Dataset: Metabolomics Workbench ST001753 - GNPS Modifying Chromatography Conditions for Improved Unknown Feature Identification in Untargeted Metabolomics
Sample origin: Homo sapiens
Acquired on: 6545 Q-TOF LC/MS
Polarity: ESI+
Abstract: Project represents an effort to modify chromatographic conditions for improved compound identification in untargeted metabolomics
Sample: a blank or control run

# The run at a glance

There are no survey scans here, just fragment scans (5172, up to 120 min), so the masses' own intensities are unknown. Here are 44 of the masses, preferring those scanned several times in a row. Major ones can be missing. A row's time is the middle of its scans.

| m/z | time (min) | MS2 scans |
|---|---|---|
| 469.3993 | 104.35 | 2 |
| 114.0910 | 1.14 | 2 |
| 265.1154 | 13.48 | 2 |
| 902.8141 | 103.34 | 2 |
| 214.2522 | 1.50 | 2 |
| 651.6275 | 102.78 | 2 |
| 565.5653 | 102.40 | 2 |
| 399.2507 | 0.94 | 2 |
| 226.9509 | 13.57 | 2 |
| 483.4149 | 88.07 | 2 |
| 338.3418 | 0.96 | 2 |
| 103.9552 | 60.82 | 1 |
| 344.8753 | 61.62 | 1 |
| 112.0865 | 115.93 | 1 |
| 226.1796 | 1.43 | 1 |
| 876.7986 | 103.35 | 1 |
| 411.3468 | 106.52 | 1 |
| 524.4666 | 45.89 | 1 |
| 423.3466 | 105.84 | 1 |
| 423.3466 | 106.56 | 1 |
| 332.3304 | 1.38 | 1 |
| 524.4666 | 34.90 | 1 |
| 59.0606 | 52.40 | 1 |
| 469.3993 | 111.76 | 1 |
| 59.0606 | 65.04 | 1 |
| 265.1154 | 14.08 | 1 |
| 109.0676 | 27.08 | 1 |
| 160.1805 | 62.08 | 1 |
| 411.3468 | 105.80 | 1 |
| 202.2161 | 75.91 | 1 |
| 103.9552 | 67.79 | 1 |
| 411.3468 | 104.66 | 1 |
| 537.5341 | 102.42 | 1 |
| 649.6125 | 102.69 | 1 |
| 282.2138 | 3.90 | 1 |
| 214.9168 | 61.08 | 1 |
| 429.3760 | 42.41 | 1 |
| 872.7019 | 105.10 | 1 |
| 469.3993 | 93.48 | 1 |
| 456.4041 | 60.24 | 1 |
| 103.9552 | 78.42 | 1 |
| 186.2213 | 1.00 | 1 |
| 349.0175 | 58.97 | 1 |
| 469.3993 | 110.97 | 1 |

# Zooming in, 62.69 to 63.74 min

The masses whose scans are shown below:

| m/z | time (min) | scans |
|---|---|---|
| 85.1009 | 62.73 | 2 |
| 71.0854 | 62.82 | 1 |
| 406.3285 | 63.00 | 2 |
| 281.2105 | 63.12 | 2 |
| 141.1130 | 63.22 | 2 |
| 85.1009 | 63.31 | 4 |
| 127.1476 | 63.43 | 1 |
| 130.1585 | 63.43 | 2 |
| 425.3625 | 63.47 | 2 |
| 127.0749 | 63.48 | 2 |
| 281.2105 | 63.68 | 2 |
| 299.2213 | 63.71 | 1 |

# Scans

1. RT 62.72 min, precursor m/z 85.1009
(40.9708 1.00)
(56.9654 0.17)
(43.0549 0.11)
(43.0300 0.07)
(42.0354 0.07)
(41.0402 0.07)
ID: The ion is C6H13+. May be an in-source fragment. Much of the strong signal is not assigned to this ion.

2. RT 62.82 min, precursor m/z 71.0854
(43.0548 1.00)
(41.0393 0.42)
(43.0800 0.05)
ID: The ion is C5H11+. (p = 1.00).
Peak formulas, by exact mass: m/z 43.0548 C3H7+ (C2H4 lost); m/z 41.0393 C3H5+ (C2H6 lost)

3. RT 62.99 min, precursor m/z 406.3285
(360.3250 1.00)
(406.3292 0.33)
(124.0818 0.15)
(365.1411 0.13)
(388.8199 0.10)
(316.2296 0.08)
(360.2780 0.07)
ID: Losses from the precursor: CH2O2 to 360.3250. Ranked ion formulas (unconfirmed): C25H44NO3+, score 0.41. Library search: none.

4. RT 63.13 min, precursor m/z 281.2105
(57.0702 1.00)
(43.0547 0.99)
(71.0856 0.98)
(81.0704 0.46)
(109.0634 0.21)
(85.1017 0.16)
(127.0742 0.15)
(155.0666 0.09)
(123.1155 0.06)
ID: The ion is C17H29O3+. (p = 0.99).
Peak formulas, by exact mass: m/z 85.1017 C6H13+; m/z 81.0704 C6H9+; m/z 71.0856 C5H11+; m/z 57.0702 C4H9+; m/z 43.0547 C3H7+

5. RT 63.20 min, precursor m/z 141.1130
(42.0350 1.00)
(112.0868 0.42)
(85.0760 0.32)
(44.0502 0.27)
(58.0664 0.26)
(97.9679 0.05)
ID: [M+H]+, C6H12N4, C1N2CN3CN1CN(C2)C3, Methenamine [level 2]. Compound class: Organoheterocyclic compounds / Triazinanes.
Peak formulas, by exact mass: m/z 112.0868 C5H10N3+ (CH3N lost); m/z 85.0760 C4H9N2+ (C2H4N2 lost); m/z 44.0502 C2H6N+ (C4H7N3 lost); m/z 42.0350 C2H4N+ (C4H9N3 lost)

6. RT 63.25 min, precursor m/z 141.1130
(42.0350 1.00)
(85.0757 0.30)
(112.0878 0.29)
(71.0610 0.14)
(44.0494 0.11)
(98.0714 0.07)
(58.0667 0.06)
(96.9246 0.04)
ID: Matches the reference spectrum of Methenamine. Formula C6H12N4, ion [M+H]+, structure C1N2CN3CN1CN(C2)C3. Regioisomers cannot be ruled out by MS2. (Organoheterocyclic compounds > Triazinanes).
Peak formulas, by exact mass: m/z 112.0878 C5H10N3+ (CH3N lost); m/z 98.0714 C4H8N3+ (C2H5N lost); m/z 85.0757 C4H9N2+ (C2H4N2 lost); m/z 71.0610 C3H7N2+ (C3H6N2 lost); m/z 44.0494 C2H6N+ (C4H7N3 lost)

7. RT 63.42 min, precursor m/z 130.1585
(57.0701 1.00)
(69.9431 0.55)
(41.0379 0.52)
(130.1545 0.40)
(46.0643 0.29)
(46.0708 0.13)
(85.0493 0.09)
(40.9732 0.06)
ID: The ion is C8H20N+. (p = 1.00). Class: Organonitrogen compounds.
Peak formulas, by exact mass: m/z 57.0701 C4H9+ (C4H11N lost); m/z 46.0643 C2H8N+ (C6H12 lost); m/z 41.0379 C3H5+

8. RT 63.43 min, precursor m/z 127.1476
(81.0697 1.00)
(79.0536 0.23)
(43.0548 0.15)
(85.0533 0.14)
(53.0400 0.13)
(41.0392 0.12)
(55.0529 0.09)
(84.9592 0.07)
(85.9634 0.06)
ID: Best ion formula, uncertain: C9H19+. The call may need more than this one scan. Much of the strong signal is not assigned to this ion.

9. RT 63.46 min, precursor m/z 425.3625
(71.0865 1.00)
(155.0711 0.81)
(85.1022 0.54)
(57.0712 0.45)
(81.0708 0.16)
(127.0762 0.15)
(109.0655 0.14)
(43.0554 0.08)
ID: DINCH, C26H48O4, [M+H]+, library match (level 2). SMILES CC(C)CCCCCCOC(=O)C1CCCCC1C(=O)OCCCCCCC(C)C.
Peak formulas, by exact mass: m/z 155.0711 C8H11O3+; m/z 127.0762 C7H11O2+; m/z 109.0655 C7H9O+; m/z 85.1022 C6H13+ from *CCCC(C)C; m/z 81.0708 C6H9+; m/z 71.0865 C5H11+ from *CCC(C)C

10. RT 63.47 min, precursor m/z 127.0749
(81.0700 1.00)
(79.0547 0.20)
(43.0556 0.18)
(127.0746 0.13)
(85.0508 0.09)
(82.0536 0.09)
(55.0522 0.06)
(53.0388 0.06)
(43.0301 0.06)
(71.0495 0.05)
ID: C7H11O2+; most likely C7H10O2 as [M+H]+. No structure assigned. (p = 0.89).
Peak formulas, by exact mass: m/z 127.0746 C7H11O2+ (precursor); m/z 81.0700 C6H9+ (CH2O2 lost); m/z 79.0547 C6H7+ (CH4O2 lost); m/z 71.0495 C4H7O+ (C3H4O lost); m/z 53.0388 C4H5+ (C3H6O2 lost)

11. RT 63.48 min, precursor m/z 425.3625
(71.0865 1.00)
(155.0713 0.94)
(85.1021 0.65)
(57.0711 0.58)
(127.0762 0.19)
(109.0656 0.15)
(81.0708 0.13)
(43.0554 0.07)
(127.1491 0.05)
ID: DINCH, C26H48O4, [M+H]+, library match (level 2). SMILES CC(C)CCCCCCOC(=O)C1CCCCC1C(=O)OCCCCCCC(C)C.
Peak formulas, by exact mass: m/z 155.0713 C8H11O3+; m/z 127.1491 C9H19+ from *CCCCCCC(C)C; m/z 127.0762 C7H11O2+; m/z 109.0656 C7H9O+; m/z 85.1021 C6H13+ from *CCCC(C)C; m/z 81.0708 C6H9+; m/z 71.0865 C5H11+ from *CCC(C)C; m/z 57.0711 C4H9+ from *CC(C)C

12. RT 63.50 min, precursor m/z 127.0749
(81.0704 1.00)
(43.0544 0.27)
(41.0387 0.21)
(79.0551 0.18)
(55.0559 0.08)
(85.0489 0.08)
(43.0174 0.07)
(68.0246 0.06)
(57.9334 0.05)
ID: The ion is C7H11O2+. (p = 1.00).
Peak formulas, by exact mass: m/z 81.0704 C6H9+ (CH2O2 lost); m/z 79.0551 C6H7+ (CH4O2 lost); m/z 43.0544 C3H7+ (C4H4O2 lost); m/z 43.0174 C2H3O+ (C5H8O lost); m/z 41.0387 C3H5+ (C4H6O2 lost)

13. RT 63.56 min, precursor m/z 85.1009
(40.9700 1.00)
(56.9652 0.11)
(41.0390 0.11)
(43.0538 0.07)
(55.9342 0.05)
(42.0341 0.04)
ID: The ion is C6H13+. Much of the strong signal is not assigned to this ion.

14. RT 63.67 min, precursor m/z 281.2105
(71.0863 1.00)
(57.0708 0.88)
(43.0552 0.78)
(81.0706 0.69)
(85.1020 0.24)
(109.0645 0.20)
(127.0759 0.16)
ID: The ion is C17H29O3+. (p = 0.99).
Peak formulas, by exact mass: m/z 127.0759 C7H11O2+; m/z 109.0645 C7H9O+; m/z 85.1020 C6H13+; m/z 81.0706 C6H9+; m/z 71.0863 C5H11+; m/z 57.0708 C4H9+; m/z 43.0552 C3H7+

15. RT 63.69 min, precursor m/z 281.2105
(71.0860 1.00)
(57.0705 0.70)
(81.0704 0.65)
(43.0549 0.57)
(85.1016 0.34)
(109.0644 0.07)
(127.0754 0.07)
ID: The ion is C17H29O3+. (p = 0.99).
Peak formulas, by exact mass: m/z 127.0754 C7H11O2+; m/z 109.0644 C7H9O+; m/z 85.1016 C6H13+; m/z 81.0704 C6H9+; m/z 71.0860 C5H11+; m/z 57.0705 C4H9+; m/z 43.0549 C3H7+

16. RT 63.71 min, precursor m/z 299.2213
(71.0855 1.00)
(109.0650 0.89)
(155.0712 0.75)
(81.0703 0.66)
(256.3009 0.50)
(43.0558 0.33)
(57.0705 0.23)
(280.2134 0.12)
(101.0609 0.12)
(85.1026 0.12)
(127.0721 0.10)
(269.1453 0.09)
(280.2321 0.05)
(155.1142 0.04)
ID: C17H31O4+; most likely C17H30O4 as [M+H]+. No structure assigned. (p = 0.97).
Candidates for C17H30O4 [M+H]+, with the chance of each: 7% 2-(7-methyloctoxycarbonyl)cyclohexane-1-carboxylic acid, CC(C)CCCCCCOC(=O)C1CCCCC1C(=O)O (in silico); 5% Mono-isononyl-cyclohexane-1,2-dicarboxylate, CCCCC(C)CCCOC(=O)C1CCCCC1C(=O)O; 88% not listed
Peak formulas, by exact mass: m/z 155.0712 C8H11O3+; m/z 109.0650 C7H9O+; m/z 81.0703 C6H9+; m/z 71.0855 C5H11+; m/z 57.0705 C4H9+

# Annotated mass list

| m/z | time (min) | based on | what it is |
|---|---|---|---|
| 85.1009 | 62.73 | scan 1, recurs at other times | probably C6H13+ (the spectrum may be mixed) (perhaps background, or a peak's tail) |
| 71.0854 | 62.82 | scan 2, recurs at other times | C5H11+ (perhaps background, or a peak's tail) |
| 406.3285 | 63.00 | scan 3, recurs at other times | not assigned (perhaps background, or a peak's tail) |
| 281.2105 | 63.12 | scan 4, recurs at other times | C17H29O3+ (perhaps background, or a peak's tail) |
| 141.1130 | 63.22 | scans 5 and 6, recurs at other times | putatively Methenamine, C6H12N4 [M+H]+, usually a lab contaminant (perhaps background, or a peak's tail) |
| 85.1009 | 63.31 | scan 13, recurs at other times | probably C6H13+ (the spectrum may be mixed) (perhaps background, or a peak's tail) |
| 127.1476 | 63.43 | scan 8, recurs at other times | tentatively C9H19+ (the spectrum may be mixed) (perhaps background, or a peak's tail) |
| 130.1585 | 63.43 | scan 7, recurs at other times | C8H20N+ (perhaps background, or a peak's tail) |
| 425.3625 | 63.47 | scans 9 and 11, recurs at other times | putatively DINCH, C26H48O4 [M+H]+, usually a lab contaminant (perhaps background, or a peak's tail) |
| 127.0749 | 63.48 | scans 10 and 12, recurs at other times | probably C7H10O2 [M+H]+ (perhaps background, or a peak's tail) |
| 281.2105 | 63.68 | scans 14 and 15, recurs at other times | C17H29O3+ (perhaps background, or a peak's tail) |
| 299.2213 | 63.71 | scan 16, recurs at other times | probably C17H30O4 [M+H]+ (perhaps background, or a peak's tail) |